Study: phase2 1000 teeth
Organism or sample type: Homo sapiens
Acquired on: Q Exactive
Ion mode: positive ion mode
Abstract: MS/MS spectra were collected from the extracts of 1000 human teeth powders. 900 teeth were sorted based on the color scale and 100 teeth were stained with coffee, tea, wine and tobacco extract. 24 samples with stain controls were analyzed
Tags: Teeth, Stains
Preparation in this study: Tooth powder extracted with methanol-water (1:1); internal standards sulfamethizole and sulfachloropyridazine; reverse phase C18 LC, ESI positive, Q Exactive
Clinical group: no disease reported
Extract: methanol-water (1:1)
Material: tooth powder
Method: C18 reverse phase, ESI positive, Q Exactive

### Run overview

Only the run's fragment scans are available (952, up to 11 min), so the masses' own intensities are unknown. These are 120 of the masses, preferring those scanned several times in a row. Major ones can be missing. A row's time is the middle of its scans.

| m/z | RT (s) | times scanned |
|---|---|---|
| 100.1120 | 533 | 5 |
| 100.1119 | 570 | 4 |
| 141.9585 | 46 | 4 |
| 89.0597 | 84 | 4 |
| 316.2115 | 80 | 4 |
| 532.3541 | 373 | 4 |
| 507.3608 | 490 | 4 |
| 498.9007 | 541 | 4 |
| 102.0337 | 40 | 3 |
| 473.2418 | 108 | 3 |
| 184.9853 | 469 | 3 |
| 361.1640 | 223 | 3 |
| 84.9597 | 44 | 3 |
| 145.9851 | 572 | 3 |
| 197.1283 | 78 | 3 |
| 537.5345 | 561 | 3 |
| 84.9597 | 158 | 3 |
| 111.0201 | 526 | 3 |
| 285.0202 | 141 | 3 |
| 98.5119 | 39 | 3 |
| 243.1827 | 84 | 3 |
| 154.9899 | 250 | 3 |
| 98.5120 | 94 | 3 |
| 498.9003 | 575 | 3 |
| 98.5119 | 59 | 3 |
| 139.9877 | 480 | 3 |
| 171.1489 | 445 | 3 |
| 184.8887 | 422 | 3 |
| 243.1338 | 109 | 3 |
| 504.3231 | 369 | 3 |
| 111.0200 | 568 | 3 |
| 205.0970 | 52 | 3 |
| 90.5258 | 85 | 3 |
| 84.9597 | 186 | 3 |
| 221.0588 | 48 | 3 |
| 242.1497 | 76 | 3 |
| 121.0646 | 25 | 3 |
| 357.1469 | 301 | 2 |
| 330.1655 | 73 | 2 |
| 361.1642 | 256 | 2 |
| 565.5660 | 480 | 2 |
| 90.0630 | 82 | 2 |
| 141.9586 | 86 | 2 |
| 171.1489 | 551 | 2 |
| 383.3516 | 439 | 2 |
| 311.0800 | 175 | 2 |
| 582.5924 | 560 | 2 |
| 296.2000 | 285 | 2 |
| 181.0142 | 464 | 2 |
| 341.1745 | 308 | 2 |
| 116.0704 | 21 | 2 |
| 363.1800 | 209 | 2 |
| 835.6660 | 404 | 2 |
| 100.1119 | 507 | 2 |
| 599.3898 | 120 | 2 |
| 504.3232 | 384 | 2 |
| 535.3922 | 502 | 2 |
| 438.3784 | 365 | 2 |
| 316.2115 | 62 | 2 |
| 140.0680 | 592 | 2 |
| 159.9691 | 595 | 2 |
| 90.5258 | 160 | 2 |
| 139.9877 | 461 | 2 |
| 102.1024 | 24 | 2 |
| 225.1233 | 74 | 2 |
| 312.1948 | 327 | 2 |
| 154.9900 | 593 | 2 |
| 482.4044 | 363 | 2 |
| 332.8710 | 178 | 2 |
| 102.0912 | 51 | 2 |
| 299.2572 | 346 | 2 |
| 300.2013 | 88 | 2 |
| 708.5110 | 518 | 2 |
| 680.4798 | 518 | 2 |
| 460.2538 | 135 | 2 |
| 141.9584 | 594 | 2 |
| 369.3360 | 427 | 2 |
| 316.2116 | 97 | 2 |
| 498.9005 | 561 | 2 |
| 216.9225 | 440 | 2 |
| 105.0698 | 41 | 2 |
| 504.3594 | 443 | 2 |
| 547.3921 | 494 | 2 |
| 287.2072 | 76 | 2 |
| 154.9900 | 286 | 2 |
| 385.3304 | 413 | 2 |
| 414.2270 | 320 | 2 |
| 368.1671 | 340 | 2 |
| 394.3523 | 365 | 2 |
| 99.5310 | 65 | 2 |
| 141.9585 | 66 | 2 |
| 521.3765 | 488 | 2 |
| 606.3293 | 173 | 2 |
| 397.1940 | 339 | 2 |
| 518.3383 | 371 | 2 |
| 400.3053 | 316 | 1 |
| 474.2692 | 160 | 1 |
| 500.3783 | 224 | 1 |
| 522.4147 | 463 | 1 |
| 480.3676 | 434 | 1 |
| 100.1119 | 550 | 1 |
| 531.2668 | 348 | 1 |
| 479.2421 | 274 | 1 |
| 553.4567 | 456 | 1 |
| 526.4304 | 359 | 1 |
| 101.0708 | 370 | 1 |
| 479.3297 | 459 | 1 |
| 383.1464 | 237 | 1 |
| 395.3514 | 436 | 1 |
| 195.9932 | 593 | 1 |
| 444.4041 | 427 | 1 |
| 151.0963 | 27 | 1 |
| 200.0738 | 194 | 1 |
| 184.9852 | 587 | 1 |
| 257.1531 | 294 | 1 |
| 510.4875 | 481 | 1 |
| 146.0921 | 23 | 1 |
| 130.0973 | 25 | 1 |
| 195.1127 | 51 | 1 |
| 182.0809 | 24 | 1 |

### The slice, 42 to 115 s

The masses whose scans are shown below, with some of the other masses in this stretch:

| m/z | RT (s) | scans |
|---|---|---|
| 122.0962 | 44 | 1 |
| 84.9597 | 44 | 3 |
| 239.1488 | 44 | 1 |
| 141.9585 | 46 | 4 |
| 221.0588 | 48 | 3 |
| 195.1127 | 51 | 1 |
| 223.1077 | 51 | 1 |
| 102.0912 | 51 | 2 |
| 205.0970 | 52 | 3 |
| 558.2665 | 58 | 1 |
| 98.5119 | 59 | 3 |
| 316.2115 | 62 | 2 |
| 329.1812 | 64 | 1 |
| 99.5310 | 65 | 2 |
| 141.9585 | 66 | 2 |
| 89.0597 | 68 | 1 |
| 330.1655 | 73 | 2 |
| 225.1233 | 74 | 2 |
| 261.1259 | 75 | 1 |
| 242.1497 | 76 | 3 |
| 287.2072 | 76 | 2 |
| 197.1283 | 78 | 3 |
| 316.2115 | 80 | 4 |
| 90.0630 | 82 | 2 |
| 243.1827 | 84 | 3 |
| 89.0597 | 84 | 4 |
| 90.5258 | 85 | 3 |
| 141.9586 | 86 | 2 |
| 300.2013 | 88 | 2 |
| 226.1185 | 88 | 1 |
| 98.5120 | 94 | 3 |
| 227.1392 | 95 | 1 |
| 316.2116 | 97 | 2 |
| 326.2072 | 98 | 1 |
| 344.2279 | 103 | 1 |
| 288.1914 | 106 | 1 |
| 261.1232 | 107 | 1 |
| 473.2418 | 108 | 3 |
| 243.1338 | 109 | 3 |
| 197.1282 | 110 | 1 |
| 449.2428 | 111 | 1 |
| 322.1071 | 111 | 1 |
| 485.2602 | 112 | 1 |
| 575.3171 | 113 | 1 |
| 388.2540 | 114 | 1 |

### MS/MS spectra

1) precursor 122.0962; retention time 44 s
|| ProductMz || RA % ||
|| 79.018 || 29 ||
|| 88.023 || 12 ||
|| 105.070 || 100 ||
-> The ion is C8H12N+. (p = 1.00). Class: Benzene and substituted derivatives.
Fragment ions:
- 105.070 C8H9+ (NH3 lost)

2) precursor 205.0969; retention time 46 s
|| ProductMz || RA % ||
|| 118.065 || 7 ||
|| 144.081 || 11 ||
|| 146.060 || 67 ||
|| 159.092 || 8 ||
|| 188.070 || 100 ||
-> Tryptophan, C11H12N2O2, [M+H]+, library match (level 2). SMILES NC(Cc1c[nH]c2ccccc12)C(=O)O The spectrum does not separate it from O=C(O)CNCc1c[nH]c2ccccc12. Compound class: Organoheterocyclic compounds / Indoles and derivatives.
Fragment ions:
- 188.070 C11H10NO2+ (NH3 lost)
- 159.092 C10H11N2+ (CH2O2 lost)
- 146.060 C9H8NO+ (C2H5NO lost)
- 144.081 C10H10N+ (CH3NO2 lost)
- 118.065 C8H8N+ (C3H5NO2 lost)

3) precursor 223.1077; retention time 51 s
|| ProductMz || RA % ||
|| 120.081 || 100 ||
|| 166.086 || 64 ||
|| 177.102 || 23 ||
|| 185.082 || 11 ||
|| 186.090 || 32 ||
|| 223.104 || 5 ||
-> Glycyl-phenylalanine, NCC(=O)NC(Cc1ccccc1)C(=O)O or a close isomer (C11H14N2O3, [M+H]+). (p = 0.92). Class: Carboxylic acids and derivatives.
Fragment ions:
- 177.102 C10H13N2O+ (CH2O2 lost)
- 166.086 C9H12NO2+ (C2H3NO lost)
- 120.081 C8H10N+ (C3H5NO3 lost)

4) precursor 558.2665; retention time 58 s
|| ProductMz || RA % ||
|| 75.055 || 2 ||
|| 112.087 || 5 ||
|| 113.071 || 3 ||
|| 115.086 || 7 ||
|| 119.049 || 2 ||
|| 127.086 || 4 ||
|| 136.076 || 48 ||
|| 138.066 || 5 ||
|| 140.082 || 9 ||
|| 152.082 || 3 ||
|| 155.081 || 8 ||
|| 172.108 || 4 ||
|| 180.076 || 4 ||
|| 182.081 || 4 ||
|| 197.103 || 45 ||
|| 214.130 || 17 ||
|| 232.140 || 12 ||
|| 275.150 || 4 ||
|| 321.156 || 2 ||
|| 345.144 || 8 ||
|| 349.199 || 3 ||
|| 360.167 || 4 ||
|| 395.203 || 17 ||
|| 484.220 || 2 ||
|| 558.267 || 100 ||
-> Ion C26H36N7O7+, likely [M+H]+ of C26H35N7O7; structure open. (p = 1.00). Class: Polypeptides.
Fragment ions:
- 558.267 C26H36N7O7+ (precursor)
- 395.203 C17H27N6O5+ (C9H9NO2 lost)
- 360.167 C17H22N5O4+ (C9H14N2O3 lost)
- 349.199 C16H25N6O3+
- 345.144 C18H21N2O5+
- 321.156 C15H21N4O4+
- 232.140 C8H18N5O3+
- 214.130 C8H16N5O2+
- 197.103 C8H13N4O2+
- 182.081 C9H12NO3+
- 180.076 C8H10N3O2+
- 172.108 C7H14N3O2+
- 155.081 C7H11N2O2+
- 152.082 C7H10N3O+
- 140.082 C6H10N3O+
- 138.066 C6H8N3O+
- 136.076 C8H10NO+
- 127.086 C6H11N2O+
- 119.049 C8H7O+
- 115.086 C5H11N2O+
- 113.071 C5H9N2O+
- 112.087 C5H10N3+
- 75.055 C2H7N2O+
Possible structures for C26H35N7O7 [M+H]+ (probability):
- N=C(N)NCCCC(NC(=O)CN)C(=O)NC(Cc1ccc(O)cc1)C(=O)NC(Cc1ccc(O)cc1)C(=O)O (in silico): 0.13
- other: 0.87

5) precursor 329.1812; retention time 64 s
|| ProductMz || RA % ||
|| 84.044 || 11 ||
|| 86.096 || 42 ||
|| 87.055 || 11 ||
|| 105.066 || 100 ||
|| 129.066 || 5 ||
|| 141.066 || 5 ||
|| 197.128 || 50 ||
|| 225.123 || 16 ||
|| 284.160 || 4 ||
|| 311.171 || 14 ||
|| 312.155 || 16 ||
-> Ion C14H25N4O5+, likely [M+H]+ of C14H24N4O5; structure open. (p = 0.93).
Fragment ions:
- 312.155 C14H22N3O5+ (NH3 lost)
- 311.171 C14H23N4O4+ (H2O lost)
- 284.160 C13H22N3O4+ (CH3NO lost)
- 225.123 C11H17N2O3+ (C3H8N2O2 lost)
- 197.128 C10H17N2O2+ (C4H8N2O3 lost)
- 141.066 C6H9N2O2+ (C8H16N2O3 lost)
- 129.066 C5H9N2O2+
- 105.066 C3H9N2O2+
- 87.055 C3H7N2O+
- 86.096 C5H12N+
- 84.044 C4H6NO+
Possible structures for C14H24N4O5 [M+H]+ (probability):
- CC(C)CC(NC(=O)C1CCC(=O)N1)C(=O)NC(CO)C(N)=O (in silico): 0.19
- other: 0.81

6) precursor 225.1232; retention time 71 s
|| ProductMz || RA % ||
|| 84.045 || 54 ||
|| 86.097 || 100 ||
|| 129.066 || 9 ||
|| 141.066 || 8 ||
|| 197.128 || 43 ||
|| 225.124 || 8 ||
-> The ion is C11H17N2O3+. (p = 1.00). Class: Carboxylic acids and derivatives.
Fragment ions:
- 225.124 C11H17N2O3+ (precursor)
- 197.128 C10H17N2O2+ (CO lost)
- 141.066 C6H9N2O2+ (C5H8O lost)
- 129.066 C5H9N2O2+ (C6H8O lost)
- 86.097 C5H12N+ (C6H5NO3 lost)
- 84.045 C4H6NO+ (C7H11NO2 lost)

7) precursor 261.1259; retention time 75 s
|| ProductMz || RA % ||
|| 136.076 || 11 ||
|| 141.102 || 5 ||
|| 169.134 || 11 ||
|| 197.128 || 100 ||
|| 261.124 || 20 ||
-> Ion C11H21N2O3S+, likely [M+H]+ of C11H20N2O3S; structure open. (p = 0.95). Class: Carboxylic acids and derivatives.
Fragment ions:
- 261.124 C11H21N2O3S+ (precursor)
- 197.128 C10H17N2O2+ (CH4OS lost)
- 169.134 C9H17N2O+ (C2H4O2S lost)
- 141.102 C7H13N2O+ (C4H8O2S lost)
- 136.076 C8H10NO+

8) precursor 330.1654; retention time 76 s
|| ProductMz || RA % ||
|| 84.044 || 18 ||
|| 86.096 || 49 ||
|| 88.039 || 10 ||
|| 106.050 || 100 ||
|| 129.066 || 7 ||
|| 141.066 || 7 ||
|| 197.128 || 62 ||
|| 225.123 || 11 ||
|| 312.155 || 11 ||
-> The ion is C14H24N3O6+. (p = 1.00). Class: Carboxylic acids and derivatives.
Fragment ions:
- 312.155 C14H22N3O5+ (H2O lost)
- 225.123 C11H17N2O3+ (C3H7NO3 lost)
- 197.128 C10H17N2O2+ (C4H7NO4 lost)
- 141.066 C6H9N2O2+ (C8H15NO4 lost)
- 129.066 C5H9N2O2+
- 106.050 C3H8NO3+
- 88.039 C3H6NO2+
- 86.096 C5H12N+
- 84.044 C4H6NO+
Possible structures (probability):
- Glu-Leu-Ser, CC(C)CC(NC(=O)C(N)CCC(=O)O)C(=O)NC(CO)C(=O)O as [M+H-H2O]+: 0.12
- CC(C)CC(NC(=O)C1CCC(=O)N1)C(=O)NC(CO)C(=O)O as [M+H]+ (in silico): 0.07
- Glu-Ile-Ser, CCC(C)C(NC(=O)C(N)CCC(=O)O)C(=O)NC(CO)C(=O)O as [M+H-H2O]+: 0.04
- other: 0.77

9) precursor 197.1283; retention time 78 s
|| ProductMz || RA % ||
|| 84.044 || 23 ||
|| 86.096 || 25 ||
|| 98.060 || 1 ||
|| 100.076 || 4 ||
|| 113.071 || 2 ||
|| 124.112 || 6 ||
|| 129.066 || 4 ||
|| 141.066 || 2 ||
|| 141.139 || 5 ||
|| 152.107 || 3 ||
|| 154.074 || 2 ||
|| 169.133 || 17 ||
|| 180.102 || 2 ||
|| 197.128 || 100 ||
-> The ion is C10H17N2O2+. (p = 1.00).
Fragment ions:
- 197.128 C10H17N2O2+ (precursor)
- 180.102 C10H14NO2+ (NH3 lost)
- 169.133 C9H17N2O+ (CO lost)
- 152.107 C9H14NO+ (CH3NO lost)
- 141.139 C8H17N2+ (C2O2 lost)
- 141.066 C6H9N2O2+ (C4H8 lost)
- 129.066 C5H9N2O2+ (C5H8 lost)
- 124.112 C8H14N+ (C2H3NO2 lost)
- 113.071 C5H9N2O+ (C5H8O lost)
- 100.076 C5H10NO+ (C5H7NO lost)
- 98.060 C5H8NO+ (C5H9NO lost)
- 86.096 C5H12N+ (C5H5NO2 lost)
- 84.044 C4H6NO+ (C6H11NO lost)

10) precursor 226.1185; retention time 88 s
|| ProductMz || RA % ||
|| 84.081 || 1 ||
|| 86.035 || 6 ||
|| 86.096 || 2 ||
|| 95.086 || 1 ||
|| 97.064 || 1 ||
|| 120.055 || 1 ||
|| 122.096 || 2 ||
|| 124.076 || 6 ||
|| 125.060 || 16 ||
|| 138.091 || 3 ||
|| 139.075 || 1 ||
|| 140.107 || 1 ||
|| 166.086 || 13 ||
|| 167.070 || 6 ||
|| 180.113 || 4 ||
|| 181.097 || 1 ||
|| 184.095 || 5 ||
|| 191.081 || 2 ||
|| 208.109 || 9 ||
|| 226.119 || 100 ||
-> Ion C10H16N3O3+, likely [M+H]+ of C10H15N3O3; structure open. (p = 0.84).
Fragment ions:
- 226.119 C10H16N3O3+ (precursor)
- 208.109 C10H14N3O2+ (H2O lost)
- 191.081 C10H11N2O2+ (H2O + NH3 lost)
- 181.097 C9H13N2O2+ (CH3NO lost)
- 180.113 C9H14N3O+ (CH2O2 lost)
- 167.070 C9H11O3+ (CH5N3 lost)
- 166.086 C9H12NO2+ (CH4N2O lost)
- 140.107 C8H14NO+ (C2H2N2O2 lost)
- 139.075 C8H11O2+ (C2H5N3O lost)
- 138.091 C8H12NO+ (C2H4N2O2 lost)
- 125.060 C7H9O2+ (C3H7N3O lost)
- 124.076 C7H10NO+ (C3H6N2O2 lost)
- 122.096 C8H12N+ (C2H4N2O3 lost)
- 120.055 C6H6N3+ (C4H10O3 lost)
- 97.064 C6H9O+ (C4H7N3O2 lost)
- 95.086 C7H11+ (C3H5N3O3 lost)
- 86.096 C5H12N+ (C5H4N2O3 lost)
- 84.081 C5H10N+ (C5H6N2O3 lost)

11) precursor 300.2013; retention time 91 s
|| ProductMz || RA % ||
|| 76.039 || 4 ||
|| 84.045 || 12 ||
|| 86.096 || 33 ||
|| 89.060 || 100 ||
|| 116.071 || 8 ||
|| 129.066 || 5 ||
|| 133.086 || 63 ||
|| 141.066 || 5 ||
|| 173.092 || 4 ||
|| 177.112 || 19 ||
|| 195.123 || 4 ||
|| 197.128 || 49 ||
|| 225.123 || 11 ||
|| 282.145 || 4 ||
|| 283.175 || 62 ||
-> The ion is C12H30NO7+. (p = 1.00).
Fragment ions:
- 283.175 C12H27O7+ (NH3 lost)
- 195.123 C8H19O5+ (C4H11NO2 lost)
- 133.086 C6H13O3+
- 89.060 C4H9O2+

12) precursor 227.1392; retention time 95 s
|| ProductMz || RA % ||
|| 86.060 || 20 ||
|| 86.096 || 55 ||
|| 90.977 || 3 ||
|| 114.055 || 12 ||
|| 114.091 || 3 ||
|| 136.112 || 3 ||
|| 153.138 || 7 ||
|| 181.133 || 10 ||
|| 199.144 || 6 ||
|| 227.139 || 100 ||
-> Ion C11H19N2O3+, likely [M+H]+ of C11H18N2O3; structure open. (p = 0.97). Class: Carboxylic acids and derivatives.
Fragment ions:
- 227.139 C11H19N2O3+ (precursor)
- 199.144 C10H19N2O2+ (CO lost)
- 181.133 C10H17N2O+ (CH2O2 lost)
- 153.138 C9H17N2+ (C2H2O3 lost)
- 136.112 C9H14N+ (C2H5NO3 lost)
- 114.091 C6H12NO+ (C5H7NO2 lost)
- 114.055 C5H8NO2+ (C6H11NO lost)
- 86.096 C5H12N+ (C6H7NO3 lost)
- 86.060 C4H8NO+ (C7H11NO2 lost)
Possible structures for C11H18N2O3 [M+H]+ (probability):
- CC(C)CC1NC(=O)C2C(O)CCN2C1=O: 0.27
- cyclo(L-Leu-L-4-Hyp), CC(C)CC1NC(=O)C2CC(O)CN2C1=O: 0.12
- cyclo(2-Hydroxy-Pro-Leu), CC(C)CC1NC(=O)C2(O)CCCN2C1=O: 0.09
- CCC(C)C1NC(=O)C2C(O)CCN2C1=O: 0.06
- CC(C)CC1N=C(O)C2CCC(O)N2C1=O: 0.06
- other: 0.40

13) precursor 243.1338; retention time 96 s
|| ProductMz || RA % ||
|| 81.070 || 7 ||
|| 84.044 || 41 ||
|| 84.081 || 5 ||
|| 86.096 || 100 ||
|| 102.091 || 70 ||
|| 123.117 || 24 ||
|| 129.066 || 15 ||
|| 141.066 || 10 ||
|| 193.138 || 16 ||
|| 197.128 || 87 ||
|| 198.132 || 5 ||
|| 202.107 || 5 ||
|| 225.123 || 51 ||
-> Ion C11H19N2O4+, likely [M+H]+ of C11H18N2O4; structure open. (p = 0.90). Class: Carboxylic acids and derivatives.
Fragment ions:
- 225.123 C11H17N2O3+ (H2O lost)
- 202.107 C9H16NO4+ (C2H3N lost)
- 197.128 C10H17N2O2+ (CH2O2 lost)
- 141.066 C6H9N2O2+ (C5H10O2 lost)
- 129.066 C5H9N2O2+ (C6H10O2 lost)
- 123.117 C9H15+ (C2H4N2O4 lost)
- 102.091 C5H12NO+ (C6H7NO3 lost)
- 86.096 C5H12N+ (C6H7NO4 lost)
- 84.081 C5H10N+ (C6H9NO4 lost)
- 84.044 C4H6NO+ (C7H13NO3 lost)
- 81.070 C6H9+ (C5H10N2O4 lost)
Possible structures for C11H18N2O4 [M+H]+ (probability):
- CC(C)CC1NC(=O)C(CCC(=O)O)NC1=O: 0.15
- Pyroglutamylleucine, CC(C)CC(NC(=O)C1CCC(=O)N1)C(=O)O: 0.06
- 3-(5-butan-2-yl-3,6-dioxopiperazin-2-yl)propanoic acid, CCC(C)C1NC(=O)C(CCC(=O)O)NC1=O: 0.04
- PyroglutamylIsoleucine, CCC(C)C(NC(=O)C1CCC(=O)N1)C(=O)O: 0.03
- other: 0.72

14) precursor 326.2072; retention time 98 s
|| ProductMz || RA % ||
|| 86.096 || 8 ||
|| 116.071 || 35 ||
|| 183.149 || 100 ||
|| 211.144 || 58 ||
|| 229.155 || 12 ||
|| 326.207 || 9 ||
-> Ion C16H28N3O4+, likely [M+H]+ of C16H27N3O4; structure open. (p = 1.00).
Fragment ions:
- 326.207 C16H28N3O4+ (precursor)
- 229.155 C11H21N2O3+ (C5H7NO lost)
- 211.144 C11H19N2O2+ (C5H9NO2 lost)
- 183.149 C10H19N2O+ (C6H9NO3 lost)
- 116.071 C5H10NO2+
- 86.096 C5H12N+
Possible structures for C16H27N3O4 [M+H]+ (probability):
- Pro-Ile-Pro, CCC(C)C(NC(=O)C1CCCN1)C(=O)N1CCCC1C(=O)O: 0.47
- Pro-Leu-Pro, CC(C)CC(NC(=O)C1CCCN1)C(=O)N1CCCC1C(=O)O: 0.14
- other: 0.39

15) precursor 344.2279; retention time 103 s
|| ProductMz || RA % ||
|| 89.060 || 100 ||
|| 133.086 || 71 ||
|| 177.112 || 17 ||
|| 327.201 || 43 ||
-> heptaethylene glycol, OCCOCCOCCOCCOCCOCCOCCO; C14H30O8, [M+NH4]+. No standard was run. (p = 0.96). Class: Organooxygen compounds.
Fragment ions:
- 327.201 C14H31O8+ (NH3 lost)
- 177.112 C8H17O4+ (*CCOCCOCCOCCO)
- 133.086 C6H13O3+ (*CCOCCOCCO)
- 89.060 C4H9O2+ (*CCOCCO)
Possible structures for C14H30O8 [M+NH4]+ (probability):
- heptaethylene glycol, OCCOCCOCCOCCOCCOCCOCCO: 0.96
- other: 0.04

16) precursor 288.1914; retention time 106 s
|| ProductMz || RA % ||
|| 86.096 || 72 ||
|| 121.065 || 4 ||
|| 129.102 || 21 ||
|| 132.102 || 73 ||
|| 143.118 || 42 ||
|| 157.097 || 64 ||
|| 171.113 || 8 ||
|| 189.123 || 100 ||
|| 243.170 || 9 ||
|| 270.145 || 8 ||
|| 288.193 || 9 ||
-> Ion C13H26N3O4+, likely [M+H]+ of C13H25N3O4; structure open. (p = 1.00). Class: Polypeptides.
Fragment ions:
- 288.193 C13H26N3O4+ (precursor)
- 243.170 C12H23N2O3+ (CH3NO lost)
- 189.123 C8H17N2O3+ (C5H9NO lost)
- 171.113 C8H15N2O2+ (C5H11NO2 lost)
- 157.097 C7H13N2O2+ (C6H13NO2 lost)
- 143.118 C7H15N2O+ (C6H11NO3 lost)
- 132.102 C6H14NO2+ (C7H12N2O2 lost)
- 129.102 C6H13N2O+ (C7H13NO3 lost)
- 121.065 C8H9O+
- 86.096 C5H12N+
Possible structures for C13H25N3O4 [M+H]+ (probability):
- Val-Gly-Leu, CC(C)CC(NC(=O)CNC(=O)C(N)C(C)C)C(=O)O: 0.23
- Val-Gly-Ile, CCC(C)C(NC(=O)CNC(=O)C(N)C(C)C)C(=O)O: 0.16
- other: 0.61

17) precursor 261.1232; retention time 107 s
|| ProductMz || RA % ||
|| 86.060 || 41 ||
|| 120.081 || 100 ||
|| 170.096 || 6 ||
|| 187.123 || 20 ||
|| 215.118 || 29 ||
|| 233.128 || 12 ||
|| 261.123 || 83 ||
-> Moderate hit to cyclo(-L-Phe-D-6-Hyp), O=C1C(Cc2ccccc2)NC(=O)C2(O)CCCN12; C14H16N2O3 as [M+H]+. The formula is firmer than the structure. Belongs to Carboxylic acids and derivatives.
Fragment ions:
- 261.123 C14H17N2O3+ (precursor)
- 215.118 C13H15N2O+ (CH2O2 lost)
- 187.123 C12H15N2+ (C2H2O3 lost)
- 170.096 C12H12N+ (C2H5NO3 lost)
- 120.081 C8H10N+ (C6H7NO3 lost)
- 86.060 C4H8NO+ (C10H9NO2 lost)

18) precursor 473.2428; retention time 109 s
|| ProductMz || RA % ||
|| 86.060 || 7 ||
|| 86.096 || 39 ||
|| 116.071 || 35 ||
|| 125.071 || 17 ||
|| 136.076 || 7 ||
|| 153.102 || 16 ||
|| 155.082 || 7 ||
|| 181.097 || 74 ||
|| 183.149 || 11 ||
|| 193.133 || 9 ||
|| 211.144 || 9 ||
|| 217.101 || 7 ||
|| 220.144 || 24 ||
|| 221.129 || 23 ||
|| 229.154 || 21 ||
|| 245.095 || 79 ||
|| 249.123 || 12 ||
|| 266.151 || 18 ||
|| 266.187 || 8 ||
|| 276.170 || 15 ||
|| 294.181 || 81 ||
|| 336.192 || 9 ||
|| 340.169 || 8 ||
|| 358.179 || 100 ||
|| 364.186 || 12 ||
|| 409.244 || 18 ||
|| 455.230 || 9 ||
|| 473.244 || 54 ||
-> Ion C21H37N4O6S+, likely [M+H]+ of C21H36N4O6S; structure open. (p = 0.97). Class: Polypeptides.
Fragment ions:
- 473.244 C21H37N4O6S+ (precursor)
- 409.244 C20H33N4O5+ (CH4OS lost)
- 364.186 C18H26N3O5+
- 358.179 C16H28N3O4S+ (C5H9NO2 lost)
- 340.169 C16H26N3O3S+ (C5H11NO3 lost)
- 336.192 C17H26N3O4+ (C4H11NO2S lost)
- 294.181 C15H24N3O3+ (C6H13NO3S lost)
- 276.170 C15H22N3O2+ (C6H15NO4S lost)
- 266.187 C14H24N3O2+
- 249.123 C13H17N2O3+
- 229.154 C11H21N2O3+
- 221.129 C12H17N2O2+
- 220.144 C12H18N3O+
- 211.144 C11H19N2O2+
- 193.133 C11H17N2O+
- 183.149 C10H19N2O+
- 181.097 C9H13N2O2+
- 155.082 C7H11N2O2+
- 153.102 C8H13N2O+
- 136.076 C8H10NO+
- 125.071 C6H9N2O+
- 116.071 C5H10NO2+
- 86.096 C5H12N+
- 86.060 C4H8NO+
Possible structures for C21H36N4O6S [M+H]+ (probability):
- CC(C)CC(NC(=O)C1CCCN1C(=O)C(N)CCS(C)=O)C(=O)N1CCCC1C(=O)O (in silico): 0.15
- CCC(C)C(NC(=O)C1CCCN1C(=O)C(N)CCS(C)=O)C(=O)N1CCCC1C(=O)O (in silico): 0.05
- other: 0.80

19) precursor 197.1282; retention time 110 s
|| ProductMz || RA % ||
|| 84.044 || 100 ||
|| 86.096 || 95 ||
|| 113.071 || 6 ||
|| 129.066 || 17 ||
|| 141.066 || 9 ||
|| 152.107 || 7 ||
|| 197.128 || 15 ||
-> The ion is C10H17N2O2+. (p = 0.93). Class: Carboxylic acids and derivatives.
Fragment ions:
- 197.128 C10H17N2O2+ (precursor)
- 152.107 C9H14NO+ (CH3NO lost)
- 141.066 C6H9N2O2+ (C4H8 lost)
- 129.066 C5H9N2O2+ (C5H8 lost)
- 113.071 C5H9N2O+ (C5H8O lost)
- 86.096 C5H12N+ (C5H5NO2 lost)
- 84.044 C4H6NO+ (C6H11NO lost)

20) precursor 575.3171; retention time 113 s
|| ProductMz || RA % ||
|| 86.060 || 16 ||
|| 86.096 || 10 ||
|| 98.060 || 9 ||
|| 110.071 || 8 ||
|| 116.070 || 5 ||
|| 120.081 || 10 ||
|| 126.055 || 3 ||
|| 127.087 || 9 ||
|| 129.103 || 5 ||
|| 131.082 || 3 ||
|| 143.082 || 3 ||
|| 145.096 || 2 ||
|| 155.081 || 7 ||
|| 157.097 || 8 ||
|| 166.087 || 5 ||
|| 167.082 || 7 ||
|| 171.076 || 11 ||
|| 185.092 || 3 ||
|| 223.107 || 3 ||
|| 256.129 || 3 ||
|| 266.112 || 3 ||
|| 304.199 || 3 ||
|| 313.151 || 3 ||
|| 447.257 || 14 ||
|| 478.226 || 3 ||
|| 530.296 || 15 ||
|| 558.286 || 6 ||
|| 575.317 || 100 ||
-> Ion C26H44N6NaO7+, likely [M+Na]+ of C26H44N6O7; structure open. Another ion of the same compound would help confirm this. (p = 0.74).
Fragment ions:
- 575.317 C26H44N6NaO7+ (precursor)
- 530.296 C25H41N5NaO6+ (CH3NO lost)
- 478.226 C20H33N5NaO7+ (C6H11N lost)
- 266.112 C10H17N3NaO4+
- 256.129 C11H18N3O4+
- 223.107 C11H15N2O3+
- 185.092 C8H13N2O3+
- 171.076 C7H11N2O3+
- 167.082 C8H11N2O2+
- 166.087 C9H12NO2+
- 157.097 C7H13N2O2+
- 155.081 C7H11N2O2+
- 145.096 C6H13N2O2+
- 143.082 C6H11N2O2+
- 131.082 C5H11N2O2+
- 129.103 C6H13N2O+
- 127.087 C6H11N2O+
- 126.055 C6H8NO2+
- 120.081 C8H10N+
- 116.070 C5H10NO2+
- 110.071 C5H8N3+
- 98.060 C5H8NO+
- 86.096 C5H12N+
- 86.060 C4H8NO+

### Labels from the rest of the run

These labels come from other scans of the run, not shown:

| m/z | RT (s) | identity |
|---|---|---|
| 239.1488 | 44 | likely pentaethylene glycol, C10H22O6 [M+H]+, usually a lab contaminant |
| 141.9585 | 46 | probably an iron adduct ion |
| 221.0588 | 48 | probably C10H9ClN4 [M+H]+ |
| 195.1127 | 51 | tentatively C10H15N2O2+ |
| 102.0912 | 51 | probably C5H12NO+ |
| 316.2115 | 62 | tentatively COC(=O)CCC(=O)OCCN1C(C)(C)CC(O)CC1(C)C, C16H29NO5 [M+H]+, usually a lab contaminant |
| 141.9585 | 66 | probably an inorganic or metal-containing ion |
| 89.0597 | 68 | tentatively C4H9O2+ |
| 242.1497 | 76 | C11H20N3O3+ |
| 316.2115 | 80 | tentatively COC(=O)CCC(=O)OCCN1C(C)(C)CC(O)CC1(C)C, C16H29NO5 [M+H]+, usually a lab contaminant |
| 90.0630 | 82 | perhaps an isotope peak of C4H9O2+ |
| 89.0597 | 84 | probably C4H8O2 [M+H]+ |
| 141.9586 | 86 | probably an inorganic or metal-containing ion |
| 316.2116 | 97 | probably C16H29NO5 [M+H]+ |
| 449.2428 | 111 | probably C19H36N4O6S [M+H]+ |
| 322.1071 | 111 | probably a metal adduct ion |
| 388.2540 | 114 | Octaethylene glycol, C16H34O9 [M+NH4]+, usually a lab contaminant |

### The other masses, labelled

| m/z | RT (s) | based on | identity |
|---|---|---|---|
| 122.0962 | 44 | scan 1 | C8H12N+ |
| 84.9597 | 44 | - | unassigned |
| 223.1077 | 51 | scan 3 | Glycyl-phenylalanine or an isomer, C11H14N2O3 [M+H]+ |
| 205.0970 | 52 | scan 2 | putatively Tryptophan or an isomer, C11H12N2O2 [M+H]+ |
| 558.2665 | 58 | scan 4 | probably C26H35N7O7 [M+H]+ |
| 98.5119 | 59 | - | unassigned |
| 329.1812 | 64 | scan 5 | probably C14H24N4O5 [M+H]+ |
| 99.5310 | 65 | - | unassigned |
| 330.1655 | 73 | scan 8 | C14H24N3O6+ |
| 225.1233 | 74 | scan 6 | C11H17N2O3+ |
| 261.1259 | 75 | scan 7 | probably C11H20N2O3S [M+H]+ |
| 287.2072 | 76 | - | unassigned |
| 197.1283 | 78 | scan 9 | C10H17N2O2+ |
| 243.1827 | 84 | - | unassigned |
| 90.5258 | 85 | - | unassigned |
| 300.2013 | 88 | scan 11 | C12H30NO7+ |
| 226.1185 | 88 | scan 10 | probably C10H15N3O3 [M+H]+ |
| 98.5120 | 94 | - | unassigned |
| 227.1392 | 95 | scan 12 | probably C11H18N2O3 [M+H]+ |
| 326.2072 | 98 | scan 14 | probably C16H27N3O4 [M+H]+ |
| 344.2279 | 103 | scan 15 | heptaethylene glycol, C14H30O8 [M+NH4]+, usually a lab contaminant |
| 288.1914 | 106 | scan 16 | probably C13H25N3O4 [M+H]+ |
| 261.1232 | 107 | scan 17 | tentatively cyclo(-L-Phe-D-6-Hyp) or an isomer, C14H16N2O3 [M+H]+ |
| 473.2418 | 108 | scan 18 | probably C21H36N4O6S [M+H]+ |
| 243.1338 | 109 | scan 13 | probably C11H18N2O4 [M+H]+ |
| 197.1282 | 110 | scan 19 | C10H17N2O2+ |
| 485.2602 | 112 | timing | probably [2M+H]+ of the molecule that gives 243.1338 (C11H18N2O4) |
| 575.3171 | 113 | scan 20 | probably C26H44N6O7 [M+Na]+ |

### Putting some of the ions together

- At 109 s, 2 masses probably come from one molecule, C11H18N2O4: 243.1338 [M+H]+ and 485.2602 [2M+H]+.